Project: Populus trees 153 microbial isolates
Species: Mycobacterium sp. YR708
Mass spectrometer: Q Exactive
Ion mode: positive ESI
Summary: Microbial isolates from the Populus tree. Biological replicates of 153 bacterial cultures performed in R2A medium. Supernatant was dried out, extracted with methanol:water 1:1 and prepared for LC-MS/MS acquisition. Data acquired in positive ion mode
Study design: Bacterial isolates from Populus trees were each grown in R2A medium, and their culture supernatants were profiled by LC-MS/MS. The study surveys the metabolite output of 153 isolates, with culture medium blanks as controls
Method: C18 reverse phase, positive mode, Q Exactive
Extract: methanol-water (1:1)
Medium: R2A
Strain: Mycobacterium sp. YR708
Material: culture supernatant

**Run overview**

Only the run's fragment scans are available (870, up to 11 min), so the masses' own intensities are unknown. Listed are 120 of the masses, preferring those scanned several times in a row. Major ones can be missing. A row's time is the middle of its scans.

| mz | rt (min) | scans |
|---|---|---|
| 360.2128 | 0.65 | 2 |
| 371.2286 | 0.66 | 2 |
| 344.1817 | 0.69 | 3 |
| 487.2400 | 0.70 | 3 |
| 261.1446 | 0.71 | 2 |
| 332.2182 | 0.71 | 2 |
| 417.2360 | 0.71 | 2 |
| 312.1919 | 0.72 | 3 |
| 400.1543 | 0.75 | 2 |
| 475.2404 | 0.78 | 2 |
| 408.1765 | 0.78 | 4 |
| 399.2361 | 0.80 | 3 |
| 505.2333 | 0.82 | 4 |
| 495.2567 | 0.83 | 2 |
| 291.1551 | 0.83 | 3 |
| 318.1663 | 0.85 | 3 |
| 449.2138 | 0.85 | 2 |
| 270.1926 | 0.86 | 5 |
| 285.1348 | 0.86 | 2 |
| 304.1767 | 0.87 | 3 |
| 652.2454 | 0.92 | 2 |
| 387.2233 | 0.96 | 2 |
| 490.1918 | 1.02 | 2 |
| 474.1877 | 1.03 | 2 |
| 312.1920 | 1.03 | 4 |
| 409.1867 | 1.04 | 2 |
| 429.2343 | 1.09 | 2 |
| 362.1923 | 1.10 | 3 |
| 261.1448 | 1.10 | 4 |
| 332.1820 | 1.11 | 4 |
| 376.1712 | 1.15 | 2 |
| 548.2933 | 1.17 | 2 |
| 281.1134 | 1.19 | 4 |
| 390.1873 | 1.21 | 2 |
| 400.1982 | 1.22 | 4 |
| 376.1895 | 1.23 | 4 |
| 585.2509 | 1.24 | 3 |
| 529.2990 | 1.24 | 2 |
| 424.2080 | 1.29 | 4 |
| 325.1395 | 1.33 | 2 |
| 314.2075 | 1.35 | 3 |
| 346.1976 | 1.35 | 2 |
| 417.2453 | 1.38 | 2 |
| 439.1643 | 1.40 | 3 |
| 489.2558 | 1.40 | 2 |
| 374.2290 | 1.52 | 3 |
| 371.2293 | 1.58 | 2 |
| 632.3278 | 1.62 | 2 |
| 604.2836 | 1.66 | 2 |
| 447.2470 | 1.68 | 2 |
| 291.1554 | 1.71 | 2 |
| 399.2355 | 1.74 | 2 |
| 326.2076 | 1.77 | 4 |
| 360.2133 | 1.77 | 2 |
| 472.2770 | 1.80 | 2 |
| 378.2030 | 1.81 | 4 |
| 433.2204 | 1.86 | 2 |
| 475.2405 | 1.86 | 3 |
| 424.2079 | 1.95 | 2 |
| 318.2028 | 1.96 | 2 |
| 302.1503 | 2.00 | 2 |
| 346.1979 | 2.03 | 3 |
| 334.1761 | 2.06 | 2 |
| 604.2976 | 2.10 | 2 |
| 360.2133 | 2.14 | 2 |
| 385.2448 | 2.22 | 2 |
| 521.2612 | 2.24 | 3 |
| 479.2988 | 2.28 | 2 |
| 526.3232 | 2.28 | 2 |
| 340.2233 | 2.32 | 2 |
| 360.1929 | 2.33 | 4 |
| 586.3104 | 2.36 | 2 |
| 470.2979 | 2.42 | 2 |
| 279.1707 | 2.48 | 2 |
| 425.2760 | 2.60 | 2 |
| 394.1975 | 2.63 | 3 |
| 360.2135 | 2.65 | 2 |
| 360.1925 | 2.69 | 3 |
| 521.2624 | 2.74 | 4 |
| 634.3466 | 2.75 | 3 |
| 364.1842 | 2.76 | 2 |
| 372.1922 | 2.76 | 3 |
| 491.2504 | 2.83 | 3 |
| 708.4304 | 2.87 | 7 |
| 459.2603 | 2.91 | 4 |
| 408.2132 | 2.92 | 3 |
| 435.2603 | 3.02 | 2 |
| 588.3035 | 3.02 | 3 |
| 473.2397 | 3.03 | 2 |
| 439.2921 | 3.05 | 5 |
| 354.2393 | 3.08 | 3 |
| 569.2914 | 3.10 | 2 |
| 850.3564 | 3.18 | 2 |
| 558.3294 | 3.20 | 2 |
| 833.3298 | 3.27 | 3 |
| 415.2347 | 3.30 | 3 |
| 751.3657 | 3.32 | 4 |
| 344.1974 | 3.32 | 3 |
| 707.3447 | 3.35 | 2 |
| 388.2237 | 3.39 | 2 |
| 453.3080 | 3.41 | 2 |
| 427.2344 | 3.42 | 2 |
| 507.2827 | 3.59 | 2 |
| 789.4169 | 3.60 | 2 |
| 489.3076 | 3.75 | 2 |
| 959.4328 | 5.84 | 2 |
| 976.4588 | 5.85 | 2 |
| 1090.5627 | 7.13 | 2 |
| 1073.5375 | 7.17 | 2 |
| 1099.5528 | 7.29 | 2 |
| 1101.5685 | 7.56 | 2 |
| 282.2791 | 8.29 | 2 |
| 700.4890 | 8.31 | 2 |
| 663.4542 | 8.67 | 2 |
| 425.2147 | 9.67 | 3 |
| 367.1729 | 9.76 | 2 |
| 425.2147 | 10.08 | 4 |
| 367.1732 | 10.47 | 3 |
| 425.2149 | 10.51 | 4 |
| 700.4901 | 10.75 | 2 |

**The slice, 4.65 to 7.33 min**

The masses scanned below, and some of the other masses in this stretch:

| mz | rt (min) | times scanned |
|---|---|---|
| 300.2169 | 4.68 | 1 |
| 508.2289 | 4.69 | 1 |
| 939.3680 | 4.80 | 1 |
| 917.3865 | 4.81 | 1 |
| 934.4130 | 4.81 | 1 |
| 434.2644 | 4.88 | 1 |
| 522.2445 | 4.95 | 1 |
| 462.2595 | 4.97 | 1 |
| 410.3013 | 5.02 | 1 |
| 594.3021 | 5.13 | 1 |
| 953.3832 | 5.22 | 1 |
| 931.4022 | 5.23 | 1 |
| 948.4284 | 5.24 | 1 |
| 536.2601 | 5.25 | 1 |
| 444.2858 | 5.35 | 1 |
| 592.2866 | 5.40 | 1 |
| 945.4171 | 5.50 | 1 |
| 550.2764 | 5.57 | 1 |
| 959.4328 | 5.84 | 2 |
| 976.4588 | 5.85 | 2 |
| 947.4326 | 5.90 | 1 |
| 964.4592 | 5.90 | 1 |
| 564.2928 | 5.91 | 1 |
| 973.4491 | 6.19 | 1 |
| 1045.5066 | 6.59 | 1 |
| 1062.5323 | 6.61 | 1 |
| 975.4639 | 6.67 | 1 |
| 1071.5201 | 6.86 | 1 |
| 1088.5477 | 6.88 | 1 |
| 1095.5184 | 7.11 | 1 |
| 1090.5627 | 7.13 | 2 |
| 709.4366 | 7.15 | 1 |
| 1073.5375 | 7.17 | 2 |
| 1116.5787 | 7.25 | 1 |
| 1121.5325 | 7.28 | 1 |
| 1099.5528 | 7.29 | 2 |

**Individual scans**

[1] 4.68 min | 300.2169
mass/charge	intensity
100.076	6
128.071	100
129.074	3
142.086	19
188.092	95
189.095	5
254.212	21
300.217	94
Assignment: C16H30NO4+; most likely C16H29NO4 as [M+H]+. No structure assigned. Confidence 0.99. Class: Carboxylic acids and derivatives.
Annotated peaks: 300.217: precursor; 254.212: C15H28NO2+; 188.092: C8H14NO4+; 142.086: C7H12NO2+; 128.071: C6H10NO2+; 100.076: C5H10NO+
Structure candidates for C16H29NO4 [M+H]+, most likely first: 0.22 4-(2-ethylhexoxy)-4-oxo-2-pyrrolidin-1-ylbutanoic acid, CCCCC(CC)COC(=O)CC(C(=O)O)N1CCCC1; 0.08 CCCCC(CC)COC(=O)CCN1CCCC1C(=O)O (in silico); 0.70 none of these

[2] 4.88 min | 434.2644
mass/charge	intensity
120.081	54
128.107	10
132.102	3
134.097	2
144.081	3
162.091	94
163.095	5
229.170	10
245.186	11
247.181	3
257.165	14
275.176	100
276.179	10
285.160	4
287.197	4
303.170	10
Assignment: C23H36N3O5+; most likely C23H35N3O5 as [M+H]+. No structure assigned. Confidence 0.99.
Annotated peaks: 303.170: C17H23N2O3+; 275.176: C16H23N2O2+; 257.165: C16H21N2O+; 245.186: C12H25N2O3+; 229.170: C15H21N2+; 162.091: C10H12NO+; 128.107: C7H14NO+

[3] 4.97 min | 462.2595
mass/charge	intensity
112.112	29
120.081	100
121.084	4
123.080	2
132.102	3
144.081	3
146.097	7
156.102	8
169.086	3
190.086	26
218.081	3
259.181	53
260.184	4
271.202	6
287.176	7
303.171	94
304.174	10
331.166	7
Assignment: C24H36N3O6+; most likely C24H35N3O6 as [M+H]+. No structure assigned. Confidence 0.87.
Annotated peaks: 331.166: C18H23N2O4+; 303.171: C17H23N2O3+; 287.176: C17H23N2O2+; 271.202: C14H27N2O3+; 259.181: C16H23N2O+; 190.086: C11H12NO2+; 156.102: C8H14NO2+; 146.097: C10H12N+; 112.112: C7H14N+

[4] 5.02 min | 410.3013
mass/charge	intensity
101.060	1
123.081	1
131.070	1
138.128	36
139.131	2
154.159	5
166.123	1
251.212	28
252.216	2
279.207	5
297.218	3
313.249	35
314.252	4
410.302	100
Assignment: C22H40N3O4+; most likely C22H39N3O4 as [M+H]+. No structure assigned. Confidence 0.90. Class: Carboxylic acids and derivatives.
Annotated peaks: 410.302: precursor; 313.249: C17H33N2O3+; 297.218: C16H29N2O3+; 279.207: C16H27N2O2+; 251.212: C15H27N2O+; 154.159: C10H20N+; 138.128: C9H16N+

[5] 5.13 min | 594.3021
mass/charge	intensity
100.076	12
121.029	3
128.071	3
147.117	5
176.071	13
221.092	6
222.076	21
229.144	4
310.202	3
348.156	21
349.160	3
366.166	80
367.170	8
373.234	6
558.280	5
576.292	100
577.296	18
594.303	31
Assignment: Neutral losses: H2O to 576.292. Ranked ion formulas (unconfirmed): C29H44N3O10+ 0.69. Top candidate: [M+H]+ of C29H43N3O10. Under C29H44N3O10+: assigned ions: 576.292 C29H42N3O9+, 558.280 C29H40N3O8+, 373.234 C18H33N2O6+, 366.166 C17H24N3O6+, 348.156 C17H22N3O5+, 229.144 C12H21O4+, 222.076 C11H12NO4+, 221.092 C11H13N2O3+, 176.071 C10H10NO2+, 147.117 C11H15+, 100.076 C5H10NO+. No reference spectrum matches.

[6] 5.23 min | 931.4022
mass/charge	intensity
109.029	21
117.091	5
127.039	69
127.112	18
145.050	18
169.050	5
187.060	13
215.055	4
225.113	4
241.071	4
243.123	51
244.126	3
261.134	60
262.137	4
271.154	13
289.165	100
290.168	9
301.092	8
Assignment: Fragments with one fitting formula: 169.050 C8H9O4+, 145.050 C6H9O4+, 127.112 C8H15O+, 127.039 C6H7O3+, 109.029 C6H5O2+. No confident formula. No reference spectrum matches.

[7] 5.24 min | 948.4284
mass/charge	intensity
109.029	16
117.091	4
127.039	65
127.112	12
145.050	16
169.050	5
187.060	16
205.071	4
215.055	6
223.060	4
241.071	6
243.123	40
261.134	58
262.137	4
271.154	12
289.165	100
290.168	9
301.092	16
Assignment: Fragments with one fitting formula: 145.050 C6H9O4+, 127.112 C8H15O+, 127.039 C6H7O3+, 109.029 C6H5O2+. No confident formula. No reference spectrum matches.

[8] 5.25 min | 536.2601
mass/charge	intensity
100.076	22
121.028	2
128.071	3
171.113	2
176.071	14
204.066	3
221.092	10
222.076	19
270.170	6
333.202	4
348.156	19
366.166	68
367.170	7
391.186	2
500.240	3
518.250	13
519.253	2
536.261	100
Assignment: Tentative composition C26H38N3O9+. Confidence 0.56.
Annotated peaks: 536.261: precursor; 518.250: C26H36N3O8+; 500.240: C26H34N3O7+; 366.166: C17H24N3O6+; 348.156: C17H22N3O5+; 333.202: C15H29N2O6+; 270.170: C14H24NO4+; 222.076: C11H12NO4+; 221.092: C11H13N2O3+; 204.066: C11H10NO3+; 176.071: C10H10NO2+; 128.071: C6H10NO2+; 100.076: C5H10NO+

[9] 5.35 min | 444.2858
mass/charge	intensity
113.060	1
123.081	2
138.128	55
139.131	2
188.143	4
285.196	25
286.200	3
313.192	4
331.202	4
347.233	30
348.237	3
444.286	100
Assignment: Tentative composition C25H38N3O4+. Confidence 0.80.
Annotated peaks: 444.286: precursor; 347.233: C20H31N2O3+; 331.202: C19H27N2O3+; 313.192: C19H25N2O2+; 285.196: C18H25N2O+; 188.143: C13H18N+; 138.128: C9H16N+

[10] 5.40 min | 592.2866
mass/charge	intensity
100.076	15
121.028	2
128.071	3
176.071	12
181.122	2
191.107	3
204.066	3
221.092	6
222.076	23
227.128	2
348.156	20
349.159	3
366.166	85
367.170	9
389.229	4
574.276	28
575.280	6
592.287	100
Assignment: Neutral losses: H2O to 574.276. Ranked ion formulas (unconfirmed): C29H42N3O10+ 0.71. Top candidate: [M+H]+ of C29H41N3O10. Under C29H42N3O10+: peaks explained: 574.276 C29H40N3O9+, 389.229 C18H33N2O7+, 366.166 C17H24N3O6+, 348.156 C17H22N3O5+, 222.076 C11H12NO4+, 221.092 C11H13N2O3+, 176.071 C10H10NO2+, 100.076 C5H10NO+. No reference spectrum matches.

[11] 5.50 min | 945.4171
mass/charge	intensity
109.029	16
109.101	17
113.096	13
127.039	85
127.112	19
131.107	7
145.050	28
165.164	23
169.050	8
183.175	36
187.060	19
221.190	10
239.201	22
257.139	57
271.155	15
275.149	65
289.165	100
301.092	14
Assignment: Fragments with one fitting formula: 165.164 C12H21+, 145.050 C6H9O4+, 131.107 C7H15O2+, 127.112 C8H15O+, 127.039 C6H7O3+, 113.096 C7H13O+, 109.101 C8H13+, 109.029 C6H5O2+. No confident formula. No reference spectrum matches.

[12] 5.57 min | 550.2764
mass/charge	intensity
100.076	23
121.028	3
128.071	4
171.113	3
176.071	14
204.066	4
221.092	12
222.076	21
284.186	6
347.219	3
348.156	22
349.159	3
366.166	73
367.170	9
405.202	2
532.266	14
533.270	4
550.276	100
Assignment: C27H40N3O9+; most likely C27H39N3O9 as [M+H]+. No structure assigned. Confidence 0.98.
Annotated peaks: 550.276: precursor; 532.266: C27H38N3O8+; 366.166: C17H24N3O6+; 348.156: C17H22N3O5+; 347.219: C16H31N2O6+; 284.186: C15H26NO4+; 222.076: C11H12NO4+; 221.092: C11H13N2O3+; 204.066: C11H10NO3+; 176.071: C10H10NO2+; 128.071: C6H10NO2+; 100.076: C5H10NO+
Structure candidates for C27H39N3O9 [M+H]+, most likely first: 0.08 CC1OC(c2ccccc2O)=NC1C(=O)NC(CCCCN(O)C(=O)CCCCCCCCC(=O)O)C(=O)O (in silico); 0.05 CC1(C(=O)NC(CCCCN(O)C(=O)CCCCCCCCC(=O)O)C(=O)O)COC(c2ccccc2O)=N1 (in silico); 0.87 none of these

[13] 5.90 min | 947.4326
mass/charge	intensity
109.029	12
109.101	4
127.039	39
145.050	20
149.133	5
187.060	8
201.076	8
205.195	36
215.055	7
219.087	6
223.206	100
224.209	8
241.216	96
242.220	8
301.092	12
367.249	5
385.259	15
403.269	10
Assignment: Fragments with one fitting formula: 149.133 C11H17+, 145.050 C6H9O4+, 127.039 C6H7O3+, 109.029 C6H5O2+. No confident formula. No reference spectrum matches.

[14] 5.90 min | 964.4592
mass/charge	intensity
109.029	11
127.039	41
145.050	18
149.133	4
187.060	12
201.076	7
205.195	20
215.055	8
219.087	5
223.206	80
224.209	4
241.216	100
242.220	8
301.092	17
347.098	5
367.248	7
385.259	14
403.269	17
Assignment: Fragments with one fitting formula: 145.050 C6H9O4+, 127.039 C6H7O3+, 109.029 C6H5O2+. No confident formula. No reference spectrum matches.

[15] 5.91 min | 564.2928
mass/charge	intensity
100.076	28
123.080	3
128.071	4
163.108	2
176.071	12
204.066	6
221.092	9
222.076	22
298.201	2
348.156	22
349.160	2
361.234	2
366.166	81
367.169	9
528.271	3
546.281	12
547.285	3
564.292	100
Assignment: Neutral losses: H2O to 546.281. Ranked ion formulas (unconfirmed): C28H42N3O9+ 0.81; C29H46N3O4S2+ 0.11. Top candidate: [M+H]+ of C28H41N3O9. Under C28H42N3O9+: fragment formulas: 546.281 C28H40N3O8+, 366.166 C17H24N3O6+, 348.156 C17H22N3O5+, 222.076 C11H12NO4+, 221.092 C11H13N2O3+, 204.066 C11H10NO3+, 176.071 C10H10NO2+, 128.071 C6H10NO2+, 100.076 C5H10NO+. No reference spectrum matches.

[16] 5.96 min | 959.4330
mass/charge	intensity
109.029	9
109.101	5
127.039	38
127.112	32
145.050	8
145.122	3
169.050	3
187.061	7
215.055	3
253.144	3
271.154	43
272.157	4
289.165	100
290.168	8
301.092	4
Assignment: Fragments with one fitting formula: 145.050 C6H9O4+, 127.112 C8H15O+, 127.039 C6H7O3+, 109.029 C6H5O2+. No confident formula. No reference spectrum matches.

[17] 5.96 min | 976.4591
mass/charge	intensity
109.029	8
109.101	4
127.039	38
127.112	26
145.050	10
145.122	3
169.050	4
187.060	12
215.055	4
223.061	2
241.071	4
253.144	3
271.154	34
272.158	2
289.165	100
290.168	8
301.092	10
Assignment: Fragments with one fitting formula: 145.050 C6H9O4+, 127.112 C8H15O+, 127.039 C6H7O3+, 109.029 C6H5O2+. No confident formula. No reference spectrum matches.

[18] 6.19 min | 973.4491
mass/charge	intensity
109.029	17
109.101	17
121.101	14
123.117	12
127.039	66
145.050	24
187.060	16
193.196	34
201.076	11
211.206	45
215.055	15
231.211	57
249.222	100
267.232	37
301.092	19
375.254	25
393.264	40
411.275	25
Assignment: Fragments with one fitting formula: 127.039 C6H7O3+, 123.117 C9H15+, 121.101 C9H13+, 109.101 C8H13+, 109.029 C6H5O2+. No confident formula. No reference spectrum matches.

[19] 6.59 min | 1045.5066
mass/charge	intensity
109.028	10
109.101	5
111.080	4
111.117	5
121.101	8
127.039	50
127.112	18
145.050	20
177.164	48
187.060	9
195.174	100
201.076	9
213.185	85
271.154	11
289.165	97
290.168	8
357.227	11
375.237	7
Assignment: Fragments with one fitting formula: 145.050 C6H9O4+, 127.112 C8H15O+, 127.039 C6H7O3+, 121.101 C9H13+, 111.117 C8H15+, 109.028 C6H5O2+. No confident formula. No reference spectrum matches.

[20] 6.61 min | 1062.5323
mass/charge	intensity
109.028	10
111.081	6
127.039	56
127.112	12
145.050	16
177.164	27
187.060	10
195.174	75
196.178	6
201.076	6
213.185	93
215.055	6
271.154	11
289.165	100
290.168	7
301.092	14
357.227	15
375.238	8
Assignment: Fragments with one fitting formula: 145.050 C6H9O4+, 127.112 C8H15O+, 127.039 C6H7O3+, 111.081 C7H11O+, 109.028 C6H5O2+. No confident formula. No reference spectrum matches.

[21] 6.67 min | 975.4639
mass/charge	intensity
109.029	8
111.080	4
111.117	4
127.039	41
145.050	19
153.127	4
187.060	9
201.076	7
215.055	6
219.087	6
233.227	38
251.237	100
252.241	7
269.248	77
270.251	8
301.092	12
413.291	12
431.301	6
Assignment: Fragments with one fitting formula: 145.050 C6H9O4+, 127.039 C6H7O3+, 109.029 C6H5O2+. No confident formula. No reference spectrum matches.

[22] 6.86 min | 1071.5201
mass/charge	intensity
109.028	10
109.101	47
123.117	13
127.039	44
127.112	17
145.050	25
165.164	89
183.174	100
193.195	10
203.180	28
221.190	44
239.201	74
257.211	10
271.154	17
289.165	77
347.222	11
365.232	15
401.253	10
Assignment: Fragments with one fitting formula: 165.164 C12H21+, 145.050 C6H9O4+, 127.112 C8H15O+, 127.039 C6H7O3+, 123.117 C9H15+, 109.101 C8H13+, 109.028 C6H5O2+. No confident formula. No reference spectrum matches.

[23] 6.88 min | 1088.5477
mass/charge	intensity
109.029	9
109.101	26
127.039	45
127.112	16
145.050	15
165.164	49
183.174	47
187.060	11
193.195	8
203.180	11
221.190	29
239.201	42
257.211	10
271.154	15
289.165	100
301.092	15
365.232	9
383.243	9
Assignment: Fragments with one fitting formula: 165.164 C12H21+, 127.112 C8H15O+, 127.039 C6H7O3+, 109.101 C8H13+, 109.029 C6H5O2+. No confident formula. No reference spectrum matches.

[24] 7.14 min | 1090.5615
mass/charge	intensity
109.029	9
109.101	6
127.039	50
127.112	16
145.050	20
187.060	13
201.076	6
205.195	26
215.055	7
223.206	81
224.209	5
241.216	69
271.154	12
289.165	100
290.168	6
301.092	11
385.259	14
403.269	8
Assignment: Fragments with one fitting formula: 145.050 C6H9O4+, 127.112 C8H15O+, 127.039 C6H7O3+, 109.101 C8H13+, 109.029 C6H5O2+. No confident formula. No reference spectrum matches.

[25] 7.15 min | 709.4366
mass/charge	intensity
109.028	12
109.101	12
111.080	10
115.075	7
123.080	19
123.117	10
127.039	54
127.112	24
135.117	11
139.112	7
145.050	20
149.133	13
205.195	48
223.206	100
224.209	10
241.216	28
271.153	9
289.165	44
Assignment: Fragments with one fitting formula: 149.133 C11H17+, 145.050 C6H9O4+, 139.112 C9H15O+, 135.117 C10H15+, 127.112 C8H15O+, 127.039 C6H7O3+, 123.117 C9H15+, 123.080 C8H11O+, 115.075 C6H11O2+, 111.080 C7H11O+, 109.101 C8H13+, 109.028 C6H5O2+. No confident formula. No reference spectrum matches.

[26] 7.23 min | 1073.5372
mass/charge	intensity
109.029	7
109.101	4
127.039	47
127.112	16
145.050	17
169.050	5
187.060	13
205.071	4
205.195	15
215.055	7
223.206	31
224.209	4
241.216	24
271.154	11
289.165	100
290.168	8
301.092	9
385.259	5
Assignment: Fragments with one fitting formula: 145.050 C6H9O4+, 127.112 C8H15O+, 127.039 C6H7O3+, 109.029 C6H5O2+. No confident formula. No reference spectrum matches.

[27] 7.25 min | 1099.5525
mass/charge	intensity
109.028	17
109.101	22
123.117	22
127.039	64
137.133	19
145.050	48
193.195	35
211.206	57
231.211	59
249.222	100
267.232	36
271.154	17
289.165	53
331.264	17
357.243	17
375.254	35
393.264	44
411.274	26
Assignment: Tentative composition C51H87O25+. Confidence 0.72.
Annotated peaks: 411.274: C23H39O6+; 393.264: C23H37O5+; 375.254: C23H35O4+; 357.243: C23H33O3+; 331.264: C22H35O2+; 289.165: C14H25O6+; 271.154: C14H23O5+; 267.232: C17H31O2+; 249.222: C17H29O+; 231.211: C17H27+; 211.206: C14H27O+; 193.195: C14H25+; 145.050: C6H9O4+; 137.133: C10H17+; 127.039: C6H7O3+; 123.117: C9H15+; 109.101: C8H13+; 109.028: C6H5O2+

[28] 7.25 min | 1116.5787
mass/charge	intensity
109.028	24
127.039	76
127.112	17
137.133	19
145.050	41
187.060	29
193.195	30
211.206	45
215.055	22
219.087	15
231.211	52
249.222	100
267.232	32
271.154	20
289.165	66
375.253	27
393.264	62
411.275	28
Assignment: Tentative composition C51H90NO25+. This ion alone may not settle the call. Confidence 0.70.
Annotated peaks: 411.275: C23H39O6+; 393.264: C23H37O5+; 375.253: C23H35O4+; 289.165: C14H25O6+; 271.154: C14H23O5+; 267.232: C17H31O2+; 249.222: C17H29O+; 231.211: C17H27+; 219.087: C9H15O6+; 215.055: C9H11O6+; 211.206: C14H27O+; 193.195: C14H25+; 187.060: C8H11O5+; 145.050: C6H9O4+; 137.133: C10H17+; 127.112: C8H15O+; 127.039: C6H7O3+; 109.028: C6H5O2+

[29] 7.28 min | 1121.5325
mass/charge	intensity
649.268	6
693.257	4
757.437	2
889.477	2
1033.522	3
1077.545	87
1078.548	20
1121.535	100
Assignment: Tentative composition C51H86NaO25+. This ion alone may not settle the call. Confidence 0.69.
Annotated peaks: 1121.535: precursor; 1077.545: C50H86NaO23+; 693.257: C28H46NaO18+

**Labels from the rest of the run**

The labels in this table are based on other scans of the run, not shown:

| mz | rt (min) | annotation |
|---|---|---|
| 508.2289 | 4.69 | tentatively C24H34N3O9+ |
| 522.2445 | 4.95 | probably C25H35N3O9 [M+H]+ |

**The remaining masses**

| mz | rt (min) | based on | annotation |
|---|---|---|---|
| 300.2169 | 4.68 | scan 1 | probably C16H29NO4 [M+H]+ |
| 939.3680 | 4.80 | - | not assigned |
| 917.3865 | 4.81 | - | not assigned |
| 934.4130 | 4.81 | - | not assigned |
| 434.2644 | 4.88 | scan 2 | probably C23H35N3O5 [M+H]+ |
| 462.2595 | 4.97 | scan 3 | probably C24H35N3O6 [M+H]+ |
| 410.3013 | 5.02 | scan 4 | probably C22H39N3O4 [M+H]+ |
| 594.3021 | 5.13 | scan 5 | not assigned |
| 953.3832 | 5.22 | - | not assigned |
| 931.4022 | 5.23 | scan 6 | not assigned |
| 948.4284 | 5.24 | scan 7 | not assigned |
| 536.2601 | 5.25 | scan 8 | tentatively C26H38N3O9+ |
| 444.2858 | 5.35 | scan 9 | tentatively C25H38N3O4+ |
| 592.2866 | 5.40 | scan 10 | not assigned |
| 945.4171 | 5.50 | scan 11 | not assigned |
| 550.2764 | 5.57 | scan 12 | probably C27H39N3O9 [M+H]+ |
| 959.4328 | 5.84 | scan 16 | not assigned |
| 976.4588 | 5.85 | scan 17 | not assigned |
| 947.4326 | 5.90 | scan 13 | not assigned |
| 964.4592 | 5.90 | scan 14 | not assigned |
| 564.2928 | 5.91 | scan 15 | not assigned |
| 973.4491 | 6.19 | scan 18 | not assigned |
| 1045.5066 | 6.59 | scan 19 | not assigned |
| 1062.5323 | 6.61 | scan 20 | not assigned |
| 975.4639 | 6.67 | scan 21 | not assigned |
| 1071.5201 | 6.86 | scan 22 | not assigned |
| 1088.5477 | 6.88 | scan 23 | not assigned |
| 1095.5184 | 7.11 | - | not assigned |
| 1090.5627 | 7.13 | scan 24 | not assigned |
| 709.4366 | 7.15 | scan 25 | not assigned |
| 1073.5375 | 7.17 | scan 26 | not assigned |
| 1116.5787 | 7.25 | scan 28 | tentatively C51H90NO25+ |
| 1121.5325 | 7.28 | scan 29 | tentatively C51H86NaO25+ |
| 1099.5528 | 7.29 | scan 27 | tentatively C51H87O25+ |